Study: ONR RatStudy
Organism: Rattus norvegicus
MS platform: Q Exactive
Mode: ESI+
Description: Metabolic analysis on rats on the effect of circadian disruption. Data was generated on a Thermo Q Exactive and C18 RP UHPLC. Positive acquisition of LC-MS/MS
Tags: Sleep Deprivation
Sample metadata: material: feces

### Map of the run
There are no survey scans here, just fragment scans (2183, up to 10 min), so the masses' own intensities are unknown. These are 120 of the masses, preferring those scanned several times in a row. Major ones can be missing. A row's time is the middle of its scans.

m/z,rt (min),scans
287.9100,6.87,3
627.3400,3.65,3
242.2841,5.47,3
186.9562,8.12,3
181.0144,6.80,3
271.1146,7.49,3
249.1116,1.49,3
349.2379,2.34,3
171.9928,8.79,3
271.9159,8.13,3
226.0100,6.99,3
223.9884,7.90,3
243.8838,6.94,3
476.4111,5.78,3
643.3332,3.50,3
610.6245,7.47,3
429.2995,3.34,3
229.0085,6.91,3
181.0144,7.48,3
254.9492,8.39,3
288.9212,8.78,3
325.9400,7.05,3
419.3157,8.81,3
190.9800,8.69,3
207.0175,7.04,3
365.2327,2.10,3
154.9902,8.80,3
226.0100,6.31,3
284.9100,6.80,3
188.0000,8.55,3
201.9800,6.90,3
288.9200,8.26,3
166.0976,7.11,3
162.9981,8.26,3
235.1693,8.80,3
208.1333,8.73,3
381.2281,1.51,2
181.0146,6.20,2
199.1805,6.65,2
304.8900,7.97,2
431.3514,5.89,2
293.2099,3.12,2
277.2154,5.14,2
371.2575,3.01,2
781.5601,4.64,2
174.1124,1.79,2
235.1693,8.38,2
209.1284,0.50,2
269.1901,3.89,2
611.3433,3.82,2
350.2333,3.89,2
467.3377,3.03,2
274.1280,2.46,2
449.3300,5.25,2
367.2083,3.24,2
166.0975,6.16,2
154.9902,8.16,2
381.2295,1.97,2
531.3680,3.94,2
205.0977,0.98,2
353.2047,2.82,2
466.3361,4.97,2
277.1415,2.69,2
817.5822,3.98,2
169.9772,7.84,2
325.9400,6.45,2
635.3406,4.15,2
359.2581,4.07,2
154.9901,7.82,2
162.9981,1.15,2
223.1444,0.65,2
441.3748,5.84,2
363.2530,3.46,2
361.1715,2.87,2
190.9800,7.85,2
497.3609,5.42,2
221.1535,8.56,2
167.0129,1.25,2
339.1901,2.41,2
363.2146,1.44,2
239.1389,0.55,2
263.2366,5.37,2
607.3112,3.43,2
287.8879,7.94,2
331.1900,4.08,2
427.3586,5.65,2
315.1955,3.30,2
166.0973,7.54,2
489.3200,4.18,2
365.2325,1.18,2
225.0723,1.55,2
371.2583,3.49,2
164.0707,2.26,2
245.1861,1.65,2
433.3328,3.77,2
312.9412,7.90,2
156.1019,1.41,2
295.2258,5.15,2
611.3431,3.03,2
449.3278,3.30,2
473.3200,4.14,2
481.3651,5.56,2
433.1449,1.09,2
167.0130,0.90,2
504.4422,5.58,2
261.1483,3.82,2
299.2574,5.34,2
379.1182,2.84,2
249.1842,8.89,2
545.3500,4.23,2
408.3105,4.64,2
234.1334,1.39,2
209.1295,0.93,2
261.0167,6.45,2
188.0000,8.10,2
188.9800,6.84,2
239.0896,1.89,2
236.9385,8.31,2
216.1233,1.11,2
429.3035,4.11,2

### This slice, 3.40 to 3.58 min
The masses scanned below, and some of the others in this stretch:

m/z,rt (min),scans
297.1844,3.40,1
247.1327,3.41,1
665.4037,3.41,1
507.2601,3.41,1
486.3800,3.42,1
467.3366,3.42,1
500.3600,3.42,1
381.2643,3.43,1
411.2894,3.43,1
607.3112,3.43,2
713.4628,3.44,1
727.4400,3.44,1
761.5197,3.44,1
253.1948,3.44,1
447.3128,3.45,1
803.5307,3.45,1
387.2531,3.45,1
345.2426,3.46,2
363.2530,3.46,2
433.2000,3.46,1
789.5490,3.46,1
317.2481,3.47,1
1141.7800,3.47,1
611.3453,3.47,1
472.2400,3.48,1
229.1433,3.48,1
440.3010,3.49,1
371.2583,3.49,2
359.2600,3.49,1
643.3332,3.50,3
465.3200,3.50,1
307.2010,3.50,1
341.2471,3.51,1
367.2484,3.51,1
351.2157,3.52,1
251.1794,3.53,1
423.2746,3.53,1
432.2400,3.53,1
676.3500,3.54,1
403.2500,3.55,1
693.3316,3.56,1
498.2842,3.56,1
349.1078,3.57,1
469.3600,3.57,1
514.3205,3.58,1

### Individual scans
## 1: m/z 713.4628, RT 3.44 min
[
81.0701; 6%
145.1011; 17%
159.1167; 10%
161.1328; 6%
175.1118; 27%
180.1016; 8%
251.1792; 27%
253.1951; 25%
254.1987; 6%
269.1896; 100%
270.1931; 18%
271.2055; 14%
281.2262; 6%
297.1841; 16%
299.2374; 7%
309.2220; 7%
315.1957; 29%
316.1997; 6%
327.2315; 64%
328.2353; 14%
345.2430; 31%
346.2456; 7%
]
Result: By mass alone: 161.1328 C12H17+, 159.1167 C12H15+, 145.1011 C11H13+, 81.0701 C6H9+.

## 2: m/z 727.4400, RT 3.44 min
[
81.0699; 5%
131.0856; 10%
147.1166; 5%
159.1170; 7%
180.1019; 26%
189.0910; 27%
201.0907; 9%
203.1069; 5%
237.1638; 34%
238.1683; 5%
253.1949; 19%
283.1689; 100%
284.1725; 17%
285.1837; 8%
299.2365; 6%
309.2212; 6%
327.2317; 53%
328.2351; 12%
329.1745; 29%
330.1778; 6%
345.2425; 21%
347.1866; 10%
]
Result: By mass alone: 159.1170 C12H15+, 131.0856 C10H11+.

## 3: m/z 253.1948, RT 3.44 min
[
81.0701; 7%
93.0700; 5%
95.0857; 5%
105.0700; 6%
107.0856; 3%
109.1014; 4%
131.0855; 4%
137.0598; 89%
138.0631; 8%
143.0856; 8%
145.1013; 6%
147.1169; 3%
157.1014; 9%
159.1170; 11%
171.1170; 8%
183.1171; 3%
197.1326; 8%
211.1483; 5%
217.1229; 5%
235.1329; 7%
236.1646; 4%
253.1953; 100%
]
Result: Ion formula probably C19H25+.

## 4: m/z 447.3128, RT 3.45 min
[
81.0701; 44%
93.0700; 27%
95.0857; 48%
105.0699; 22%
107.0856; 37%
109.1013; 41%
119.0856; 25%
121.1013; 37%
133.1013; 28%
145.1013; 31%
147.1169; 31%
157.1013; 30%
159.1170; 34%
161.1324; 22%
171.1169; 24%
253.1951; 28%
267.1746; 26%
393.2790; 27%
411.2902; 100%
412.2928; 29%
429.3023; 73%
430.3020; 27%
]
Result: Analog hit: cholic acid | CC(CCC(=O)O)C1CCC2C3C(O)CC4CC(O)CCC4(C)C3CC(O)C12C | [M+H-H2O]+ | delta +56.0262 | +C3H4O. Ion formula C27H43O5+. The scaffold is a hypothesis.
Annotated peaks: m/z 81.0701 C6H9+; m/z 93.0700 C7H9+; m/z 95.0857 C7H11+; m/z 105.0699 C8H9+; m/z 107.0856 C8H11+; m/z 109.1013 C8H13+; m/z 119.0856 C9H11+; m/z 145.1013 C11H13+; m/z 147.1169 C11H15+; m/z 157.1013 C12H13+; m/z 159.1170 C12H15+; m/z 161.1324 C12H17+; m/z 171.1169 C13H15+; m/z 393.2790 C27H37O2+ (loss of 3 H2O); m/z 411.2902 C27H39O3+ (loss of 2 H2O); m/z 429.3023 C27H41O4+ (loss of H2O)

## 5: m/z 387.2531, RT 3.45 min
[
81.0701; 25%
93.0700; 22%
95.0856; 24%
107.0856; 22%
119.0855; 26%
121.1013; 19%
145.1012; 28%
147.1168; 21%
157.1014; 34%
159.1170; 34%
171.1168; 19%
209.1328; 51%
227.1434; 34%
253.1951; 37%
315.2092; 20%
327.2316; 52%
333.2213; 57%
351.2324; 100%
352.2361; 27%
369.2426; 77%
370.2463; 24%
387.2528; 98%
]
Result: Ion formula C24H35O4+; adduct and structure open. Likely class: Steroids and steroid derivatives.
Annotated peaks: m/z 81.0701 C6H9+; m/z 93.0700 C7H9+; m/z 95.0856 C7H11+; m/z 107.0856 C8H11+; m/z 119.0855 C9H11+; m/z 145.1012 C11H13+; m/z 147.1168 C11H15+; m/z 157.1014 C12H13+; m/z 159.1170 C12H15+; m/z 171.1168 C13H15+; m/z 209.1328 C16H17+; m/z 227.1434 C16H19O+; m/z 253.1951 C19H25+; m/z 315.2092 C24H27+; m/z 327.2316 C22H31O2+ (loss of C2H4O2); m/z 333.2213 C24H29O+ (loss of 3 H2O); m/z 351.2324 C24H31O2+ (loss of 2 H2O); m/z 369.2426 C24H33O3+ (loss of H2O); m/z 387.2528 C24H35O4+ (precursor)

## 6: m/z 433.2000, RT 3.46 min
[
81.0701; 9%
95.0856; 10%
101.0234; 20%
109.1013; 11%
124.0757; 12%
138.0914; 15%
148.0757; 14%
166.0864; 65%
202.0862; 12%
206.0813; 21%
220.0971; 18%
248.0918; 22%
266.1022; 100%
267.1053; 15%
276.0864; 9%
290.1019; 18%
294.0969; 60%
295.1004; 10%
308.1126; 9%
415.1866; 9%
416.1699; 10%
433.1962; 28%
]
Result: Ion formula C22H29N2O7+; adduct and structure open.
Annotated peaks: m/z 81.0701 C6H9+; m/z 95.0856 C7H11+; m/z 101.0234 C4H5O3+; m/z 109.1013 C8H13+; m/z 124.0757 C7H10NO+; m/z 138.0914 C8H12NO+; m/z 148.0757 C9H10NO+; m/z 166.0864 C9H12NO2+; m/z 202.0862 C12H12NO2+; m/z 206.0813 C11H12NO3+; m/z 220.0971 C12H14NO3+; m/z 248.0918 C13H14NO4+; m/z 266.1022 C13H16NO5+; m/z 276.0864 C14H14NO5+; m/z 290.1019 C15H16NO5+; m/z 294.0969 C14H16NO6+; m/z 308.1126 C15H18NO6+; m/z 415.1866 C22H27N2O6+ (loss of H2O); m/z 416.1699 C22H26NO7+ (loss of NH3); m/z 433.1962 C22H29N2O7+ (precursor)

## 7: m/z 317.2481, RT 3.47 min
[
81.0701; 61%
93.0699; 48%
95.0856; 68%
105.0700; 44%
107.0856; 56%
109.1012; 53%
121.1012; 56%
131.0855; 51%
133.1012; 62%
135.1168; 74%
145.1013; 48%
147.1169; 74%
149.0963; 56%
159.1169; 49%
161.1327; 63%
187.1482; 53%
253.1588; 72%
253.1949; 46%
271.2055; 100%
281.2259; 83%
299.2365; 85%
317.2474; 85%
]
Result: C21H33O2+; most likely C21H32O2 as [M+H]+. No structure assigned.
Candidates for C21H32O2 [M+H]+, with the chance of each: 5beta-pregnan-3,20-dione, CC(=O)C1CCC2C3CCC4CC(=O)CCC4(C)C3CCC12C, p=0.40; CC12CCC(O)CC1=CCC1C2CCC2(C)C1CCC21CCO1, p=0.13; something else, p=0.47
Annotated peaks: m/z 81.0701 C6H9+; m/z 93.0699 C7H9+; m/z 95.0856 C7H11+; m/z 105.0700 C8H9+; m/z 107.0856 C8H11+; m/z 109.1012 C8H13+; m/z 131.0855 C10H11+; m/z 135.1168 C10H15+; m/z 145.1013 C11H13+; m/z 147.1169 C11H15+; m/z 149.0963 C10H13O+; m/z 159.1169 C12H15+; m/z 161.1327 C12H17+; m/z 187.1482 C14H19+; m/z 253.1949 C19H25+; m/z 271.2055 C19H27O+ (loss of C2H6O); m/z 281.2259 C21H29+ (loss of 2 H2O); m/z 299.2365 C21H31O+ (loss of H2O); m/z 317.2474 C21H33O2+ (precursor)

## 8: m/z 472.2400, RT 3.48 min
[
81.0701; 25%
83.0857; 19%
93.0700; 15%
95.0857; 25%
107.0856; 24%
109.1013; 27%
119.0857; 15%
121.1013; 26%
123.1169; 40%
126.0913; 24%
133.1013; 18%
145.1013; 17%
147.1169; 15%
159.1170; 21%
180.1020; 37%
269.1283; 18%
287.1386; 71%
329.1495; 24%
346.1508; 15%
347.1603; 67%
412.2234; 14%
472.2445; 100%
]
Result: By mass alone: 159.1170 C12H15+, 147.1169 C11H15+, 145.1013 C11H13+, 123.1169 C9H15+, 119.0857 C9H11+, 109.1013 C8H13+, 107.0856 C8H11+, 95.0857 C7H11+, 93.0700 C7H9+, 83.0857 C6H11+, 81.0701 C6H9+.

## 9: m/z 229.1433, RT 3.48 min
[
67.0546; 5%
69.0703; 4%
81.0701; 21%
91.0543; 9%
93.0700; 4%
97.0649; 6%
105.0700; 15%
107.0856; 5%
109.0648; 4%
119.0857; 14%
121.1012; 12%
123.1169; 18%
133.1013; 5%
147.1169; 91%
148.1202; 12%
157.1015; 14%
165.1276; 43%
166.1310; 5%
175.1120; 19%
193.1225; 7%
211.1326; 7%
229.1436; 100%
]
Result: C12H20O4, [M+H]+: FA 12:2;O2 or an isomer (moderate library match). Belongs to fatty acid.
Annotated peaks: m/z 67.0546 C5H7+; m/z 69.0703 C5H9+; m/z 81.0701 C6H9+; m/z 91.0543 C7H7+; m/z 93.0700 C7H9+; m/z 97.0649 C6H9O+; m/z 105.0700 C8H9+; m/z 107.0856 C8H11+; m/z 109.0648 C7H9O+; m/z 119.0857 C9H11+; m/z 123.1169 C9H15+; m/z 147.1169 C11H15+; m/z 157.1015 C12H13+; m/z 165.1276 C11H17O+ (loss of CH2O2 + H2O); m/z 175.1120 C12H15O+ (loss of 3 H2O); m/z 193.1225 C12H17O2+ (loss of 2 H2O); m/z 229.1436 C12H21O4+ (precursor)

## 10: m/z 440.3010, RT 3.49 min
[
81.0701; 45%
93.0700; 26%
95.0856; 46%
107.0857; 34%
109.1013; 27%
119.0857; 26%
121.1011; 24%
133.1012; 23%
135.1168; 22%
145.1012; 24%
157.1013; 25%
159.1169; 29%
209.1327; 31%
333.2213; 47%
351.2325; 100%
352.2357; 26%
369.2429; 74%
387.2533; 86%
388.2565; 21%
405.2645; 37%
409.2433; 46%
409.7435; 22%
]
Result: C24H42NO6+; most likely C24H38O6 as [M+NH4]+. No structure assigned. Likely class: Steroids and steroid derivatives.
Candidates for C24H38O6 [M+NH4]+, with the chance of each: CC(CCC(=O)O)C1CCC2C3C(=O)C(O)C4CC(O)CCC4(C)C3CC(O)C12C, p=0.15; CC(CCC(=O)O)C1CCC2C3C(O)CC4CC(=O)C(O)CC4(C)C3CC(O)C12C, p=0.03; something else, p=0.82
Annotated peaks: m/z 81.0701 C6H9+; m/z 93.0700 C7H9+; m/z 95.0856 C7H11+; m/z 107.0857 C8H11+; m/z 109.1013 C8H13+; m/z 119.0857 C9H11+; m/z 135.1168 C10H15+; m/z 145.1012 C11H13+; m/z 157.1013 C12H13+; m/z 159.1169 C12H15+; m/z 209.1327 C16H17+; m/z 351.2325 C24H31O2+; m/z 369.2429 C24H33O3+; m/z 387.2533 C24H35O4+ (loss of 2 H2O + NH3); m/z 405.2645 C24H37O5+ (loss of H2O + NH3)

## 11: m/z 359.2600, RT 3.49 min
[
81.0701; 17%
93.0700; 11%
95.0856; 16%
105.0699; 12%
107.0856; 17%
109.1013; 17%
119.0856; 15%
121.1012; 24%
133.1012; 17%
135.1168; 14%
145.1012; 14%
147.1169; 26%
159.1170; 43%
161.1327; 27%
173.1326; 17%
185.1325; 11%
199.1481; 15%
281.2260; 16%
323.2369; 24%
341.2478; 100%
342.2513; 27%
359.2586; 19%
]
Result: Ion formula C23H35O3+; adduct and structure open. Likely class: Steroids and steroid derivatives.
Annotated peaks: m/z 81.0701 C6H9+; m/z 93.0700 C7H9+; m/z 95.0856 C7H11+; m/z 105.0699 C8H9+; m/z 107.0856 C8H11+; m/z 109.1013 C8H13+; m/z 119.0856 C9H11+; m/z 135.1168 C10H15+; m/z 145.1012 C11H13+; m/z 147.1169 C11H15+; m/z 159.1170 C12H15+; m/z 161.1327 C12H17+; m/z 173.1326 C13H17+; m/z 185.1325 C14H17+; m/z 199.1481 C15H19+; m/z 281.2260 C21H29+ (loss of C2H6O3); m/z 323.2369 C23H31O+ (loss of 2 H2O); m/z 341.2478 C23H33O2+ (loss of H2O); m/z 359.2586 C23H35O3+ (precursor)

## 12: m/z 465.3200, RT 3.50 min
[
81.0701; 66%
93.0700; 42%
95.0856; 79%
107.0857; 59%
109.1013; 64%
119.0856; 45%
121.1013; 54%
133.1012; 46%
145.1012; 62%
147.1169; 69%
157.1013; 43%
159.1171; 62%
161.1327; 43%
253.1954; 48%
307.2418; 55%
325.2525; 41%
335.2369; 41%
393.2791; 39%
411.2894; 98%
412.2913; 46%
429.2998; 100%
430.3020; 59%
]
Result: Ion formula C27H45O6+; adduct and structure open. Likely class: Steroids and steroid derivatives.
Annotated peaks: m/z 81.0701 C6H9+; m/z 93.0700 C7H9+; m/z 95.0856 C7H11+; m/z 107.0857 C8H11+; m/z 109.1013 C8H13+; m/z 119.0856 C9H11+; m/z 145.1012 C11H13+; m/z 147.1169 C11H15+; m/z 157.1013 C12H13+; m/z 159.1171 C12H15+; m/z 161.1327 C12H17+; m/z 253.1954 C19H25+; m/z 335.2369 C24H31O+; m/z 393.2791 C27H37O2+; m/z 411.2894 C27H39O3+ (loss of 3 H2O); m/z 429.2998 C27H41O4+ (loss of 2 H2O)

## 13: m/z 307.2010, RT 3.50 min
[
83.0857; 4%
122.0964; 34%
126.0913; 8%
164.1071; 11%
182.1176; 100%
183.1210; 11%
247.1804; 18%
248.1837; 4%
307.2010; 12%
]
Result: Ion formula probably C17H27N2O3+.
Annotated peaks: m/z 83.0857 C6H11+; m/z 122.0964 C8H12N+; m/z 126.0913 C7H12NO+; m/z 164.1071 C10H14NO+; m/z 182.1176 C10H16NO2+; m/z 247.1804 C15H23N2O+ (loss of C2H4O2); m/z 307.2010 C17H27N2O3+ (precursor)

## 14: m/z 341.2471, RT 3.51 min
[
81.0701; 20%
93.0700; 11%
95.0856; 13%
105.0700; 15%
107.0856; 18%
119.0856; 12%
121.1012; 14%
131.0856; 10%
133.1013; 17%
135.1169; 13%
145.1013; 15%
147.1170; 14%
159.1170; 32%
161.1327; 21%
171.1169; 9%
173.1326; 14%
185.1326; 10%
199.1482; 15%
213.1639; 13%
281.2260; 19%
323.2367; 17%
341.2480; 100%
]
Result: Ion formula C23H33O2+; adduct and structure open. Likely class: Steroids and steroid derivatives.
Annotated peaks: m/z 81.0701 C6H9+; m/z 93.0700 C7H9+; m/z 95.0856 C7H11+; m/z 105.0700 C8H9+; m/z 107.0856 C8H11+; m/z 119.0856 C9H11+; m/z 131.0856 C10H11+; m/z 135.1169 C10H15+; m/z 145.1013 C11H13+; m/z 147.1170 C11H15+; m/z 159.1170 C12H15+; m/z 161.1327 C12H17+; m/z 171.1169 C13H15+; m/z 173.1326 C13H17+; m/z 185.1326 C14H17+; m/z 199.1482 C15H19+; m/z 213.1639 C16H21+; m/z 281.2260 C21H29+ (loss of C2H4O2); m/z 323.2367 C23H31O+ (loss of H2O); m/z 341.2480 C23H33O2+ (precursor)

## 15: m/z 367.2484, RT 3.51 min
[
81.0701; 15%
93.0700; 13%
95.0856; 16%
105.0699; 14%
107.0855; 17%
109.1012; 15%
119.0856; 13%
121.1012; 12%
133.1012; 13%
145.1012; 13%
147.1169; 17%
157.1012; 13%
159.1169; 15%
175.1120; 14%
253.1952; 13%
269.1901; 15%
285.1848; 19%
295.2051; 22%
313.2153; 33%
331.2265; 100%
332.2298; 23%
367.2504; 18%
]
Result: C21H35O5+; most likely C21H34O5 as [M+H]+. No structure assigned. Likely class: Steroids and steroid derivatives.
Candidates for C21H34O5 [M+H]+, with the chance of each: Cortolone, CC12CCC(O)CC1CCC1C2C(=O)CC2(C)C1CCC2(O)C(O)CO, p=0.36; CC12CC(=O)C3C(CCC4C(O)C(O)CCC43C)C1CCC2C(O)CO (in silico), p=0.03; something else, p=0.61
Annotated peaks: m/z 81.0701 C6H9+; m/z 93.0700 C7H9+; m/z 95.0856 C7H11+; m/z 105.0699 C8H9+; m/z 107.0855 C8H11+; m/z 109.1012 C8H13+; m/z 119.0856 C9H11+; m/z 145.1012 C11H13+; m/z 147.1169 C11H15+; m/z 157.1012 C12H13+; m/z 159.1169 C12H15+; m/z 175.1120 C12H15O+; m/z 253.1952 C19H25+; m/z 269.1901 C19H25O+; m/z 285.1848 C19H25O2+; m/z 295.2051 C21H27O+; m/z 313.2153 C21H29O2+ (loss of 3 H2O); m/z 331.2265 C21H31O3+ (loss of 2 H2O); m/z 367.2504 C21H35O5+ (precursor)

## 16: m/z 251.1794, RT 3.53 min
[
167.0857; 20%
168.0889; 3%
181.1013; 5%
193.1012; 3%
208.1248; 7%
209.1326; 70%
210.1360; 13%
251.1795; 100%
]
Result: Ion formula C19H23+; adduct and structure open.
Annotated peaks: m/z 167.0857 C13H11+ (loss of C6H12); m/z 181.1013 C14H13+ (loss of C5H10); m/z 208.1248 C16H16+•; m/z 209.1326 C16H17+ (loss of C3H6); m/z 251.1795 C19H23+ (precursor)

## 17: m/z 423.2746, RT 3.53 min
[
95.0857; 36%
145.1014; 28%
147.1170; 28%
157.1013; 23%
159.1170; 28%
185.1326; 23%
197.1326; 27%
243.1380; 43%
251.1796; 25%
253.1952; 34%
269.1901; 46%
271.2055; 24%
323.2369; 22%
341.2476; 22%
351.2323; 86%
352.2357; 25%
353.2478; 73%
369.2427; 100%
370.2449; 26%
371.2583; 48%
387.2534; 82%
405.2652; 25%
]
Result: Elutes with scan 10, and together they fit one molecule, C24H38O6, as [M+NH4]+ there and [M+H]+ here. That would make the ion C24H39O6+.
Candidates for C24H38O6 [M+H]+, with the chance of each: CC(CCC(=O)O)C1CCC2C3C(=O)C(O)C4CC(O)CCC4(C)C3CC(O)C12C, p=0.08; CC(CCC(=O)O)C1CCC2C3C(O)CC4CC(O)CCC4(C)C3C(=O)C(O)C12C, p=0.07; something else, p=0.85
Annotated peaks: m/z 95.0857 C7H11+; m/z 145.1014 C11H13+; m/z 147.1170 C11H15+; m/z 157.1013 C12H13+; m/z 159.1170 C12H15+; m/z 185.1326 C14H17+; m/z 197.1326 C15H17+; m/z 271.2055 C19H27O+; m/z 323.2369 C23H31O+; m/z 341.2476 C23H33O2+; m/z 351.2323 C24H31O2+; m/z 369.2427 C24H33O3+ (loss of 3 H2O); m/z 387.2534 C24H35O4+ (loss of 2 H2O); m/z 405.2652 C24H37O5+ (loss of H2O)

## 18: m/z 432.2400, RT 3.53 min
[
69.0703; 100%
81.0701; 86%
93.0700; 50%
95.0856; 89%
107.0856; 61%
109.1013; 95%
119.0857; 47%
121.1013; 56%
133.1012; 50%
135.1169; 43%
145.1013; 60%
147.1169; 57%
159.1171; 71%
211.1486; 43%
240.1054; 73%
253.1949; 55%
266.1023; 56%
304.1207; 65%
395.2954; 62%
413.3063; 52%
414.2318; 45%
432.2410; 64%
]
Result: Ion formula probably C21H38NO6S+.
Annotated peaks: m/z 69.0703 C5H9+; m/z 81.0701 C6H9+; m/z 93.0700 C7H9+; m/z 95.0856 C7H11+; m/z 107.0856 C8H11+; m/z 109.1013 C8H13+; m/z 119.0857 C9H11+; m/z 135.1169 C10H15+; m/z 145.1013 C11H13+; m/z 147.1169 C11H15+; m/z 159.1171 C12H15+; m/z 211.1486 C16H19+; m/z 240.1054 C12H18NO2S+; m/z 253.1949 C19H25+; m/z 304.1207 C13H22NO5S+; m/z 414.2318 C21H36NO5S+ (loss of H2O); m/z 432.2410 C21H38NO6S+ (precursor)

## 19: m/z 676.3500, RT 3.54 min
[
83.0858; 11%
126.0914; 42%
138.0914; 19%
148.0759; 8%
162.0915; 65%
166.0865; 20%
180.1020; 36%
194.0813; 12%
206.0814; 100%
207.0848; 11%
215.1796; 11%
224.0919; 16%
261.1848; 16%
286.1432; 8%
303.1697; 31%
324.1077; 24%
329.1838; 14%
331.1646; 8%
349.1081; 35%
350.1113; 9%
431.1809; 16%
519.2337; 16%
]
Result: By mass alone: 83.0858 C6H11+. Ranked ion formulas (unconfirmed): C32H54NO14+, score 0.14.

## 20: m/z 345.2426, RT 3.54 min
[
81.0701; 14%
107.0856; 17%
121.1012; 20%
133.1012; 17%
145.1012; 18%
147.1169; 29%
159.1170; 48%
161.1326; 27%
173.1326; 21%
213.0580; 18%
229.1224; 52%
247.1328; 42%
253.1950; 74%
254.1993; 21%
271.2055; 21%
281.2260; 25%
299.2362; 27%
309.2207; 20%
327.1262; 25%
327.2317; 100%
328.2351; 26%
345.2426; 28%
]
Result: Ion formula C22H33O3+; adduct and structure open. Possibly formed in the source.
Annotated peaks: m/z 81.0701 C6H9+; m/z 107.0856 C8H11+; m/z 145.1012 C11H13+; m/z 147.1169 C11H15+; m/z 159.1170 C12H15+; m/z 161.1326 C12H17+; m/z 173.1326 C13H17+; m/z 229.1224 C15H17O2+; m/z 247.1328 C15H19O3+ (loss of C7H14); m/z 253.1950 C19H25+ (loss of C3H8O3); m/z 271.2055 C19H27O+ (loss of C3H6O2); m/z 281.2260 C21H29+ (loss of CH2O2 + H2O); m/z 299.2362 C21H31O+ (loss of CH2O2); m/z 309.2207 C22H29O+ (loss of 2 H2O); m/z 327.2317 C22H31O2+ (loss of H2O); m/z 345.2426 C22H33O3+ (precursor)

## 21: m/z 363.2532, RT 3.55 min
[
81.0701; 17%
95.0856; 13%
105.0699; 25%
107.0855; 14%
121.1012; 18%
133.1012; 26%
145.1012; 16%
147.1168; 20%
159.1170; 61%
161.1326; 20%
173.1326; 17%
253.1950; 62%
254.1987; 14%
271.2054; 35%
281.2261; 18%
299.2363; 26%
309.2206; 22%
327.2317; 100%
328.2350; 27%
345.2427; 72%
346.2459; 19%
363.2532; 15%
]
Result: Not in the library, but it fragments like Digitoxigenin (CC12CCC(O)CC1CCC1C2CCC2(C)C(C3=CC(=O)OC3)CCC12O) offset by -12.0000 = -C. Likely C22H34O4, observed as [M+H]+. The link is tentative.
Annotated peaks: m/z 81.0701 C6H9+; m/z 95.0856 C7H11+; m/z 105.0699 C8H9+; m/z 107.0855 C8H11+; m/z 145.1012 C11H13+; m/z 147.1168 C11H15+; m/z 159.1170 C12H15+; m/z 161.1326 C12H17+; m/z 173.1326 C13H17+; m/z 281.2261 C21H29+; m/z 309.2206 C22H29O+ (loss of 3 H2O); m/z 327.2317 C22H31O2+ (loss of 2 H2O); m/z 345.2427 C22H33O3+ (loss of H2O); m/z 363.2532 C22H35O4+ (precursor)

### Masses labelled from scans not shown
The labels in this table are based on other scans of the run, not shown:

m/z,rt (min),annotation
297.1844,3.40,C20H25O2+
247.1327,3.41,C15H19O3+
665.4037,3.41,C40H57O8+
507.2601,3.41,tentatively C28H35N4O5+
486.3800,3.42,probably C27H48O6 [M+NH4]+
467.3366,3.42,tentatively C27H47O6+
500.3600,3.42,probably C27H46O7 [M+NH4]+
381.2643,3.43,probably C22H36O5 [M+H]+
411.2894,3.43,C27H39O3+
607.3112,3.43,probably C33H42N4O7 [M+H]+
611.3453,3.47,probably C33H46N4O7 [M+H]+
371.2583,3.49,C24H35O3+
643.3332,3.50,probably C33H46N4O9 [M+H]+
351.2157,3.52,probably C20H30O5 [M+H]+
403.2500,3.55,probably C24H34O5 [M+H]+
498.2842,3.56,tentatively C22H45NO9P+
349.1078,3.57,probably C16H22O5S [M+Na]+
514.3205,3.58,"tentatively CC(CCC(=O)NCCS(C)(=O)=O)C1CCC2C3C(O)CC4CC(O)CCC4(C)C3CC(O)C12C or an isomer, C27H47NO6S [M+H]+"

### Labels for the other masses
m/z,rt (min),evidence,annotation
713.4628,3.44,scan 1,unknown
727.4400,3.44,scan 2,unknown
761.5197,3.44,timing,probably [2M+H]+ of the molecule that gives 381.2643 (C22H36O5)
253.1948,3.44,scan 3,tentatively C19H25+
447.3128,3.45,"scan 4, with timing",probably [M+H-2H2O]+ of the molecule that gives 500.3600 (C27H46O7)
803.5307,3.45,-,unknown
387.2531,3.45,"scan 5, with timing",probably [M+H-2H2O]+ of the molecule that gives 440.3010 (C24H38O6)
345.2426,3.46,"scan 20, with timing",probably [M+H-2H2O]+ of the molecule that gives 381.2643 (C22H36O5)
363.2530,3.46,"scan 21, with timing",probably [M+H-H2O]+ of the molecule that gives 381.2643 (C22H36O5)
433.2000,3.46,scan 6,C22H29N2O7+
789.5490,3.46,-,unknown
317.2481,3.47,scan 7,probably C21H32O2 [M+H]+
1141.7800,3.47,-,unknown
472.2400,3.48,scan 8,unknown
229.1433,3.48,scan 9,"tentatively FA 12:2;O2 or an isomer, C12H20O4 [M+H]+"
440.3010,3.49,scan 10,probably C24H38O6 [M+NH4]+
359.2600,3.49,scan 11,C23H35O3+
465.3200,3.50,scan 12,C27H45O6+
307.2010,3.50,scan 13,tentatively C17H27N2O3+
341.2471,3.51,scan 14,C23H33O2+
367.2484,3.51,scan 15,probably C21H34O5 [M+H]+
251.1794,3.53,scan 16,C19H23+
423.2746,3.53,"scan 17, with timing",probably [M+H]+ of the molecule that gives 440.3010 (C24H38O6)
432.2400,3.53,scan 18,tentatively C21H38NO6S+
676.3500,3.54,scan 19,unknown
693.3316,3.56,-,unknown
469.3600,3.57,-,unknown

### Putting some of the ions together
- At 3.42 min, 2 masses probably come from one molecule, C27H46O7: 500.3600 [M+NH4]+ and 447.3128 [M+H-2H2O]+.
- At 3.43 min, 4 masses probably come from one molecule, C22H36O5: 381.2643 [M+H]+, 363.2530 [M+H-H2O]+, 345.2426 [M+H-2H2O]+ and 761.5197 [2M+H]+.
- At 3.49 min, 3 masses probably come from one molecule, C24H38O6: 440.3010 [M+NH4]+, 423.2746 [M+H]+ and 387.2531 [M+H-2H2O]+.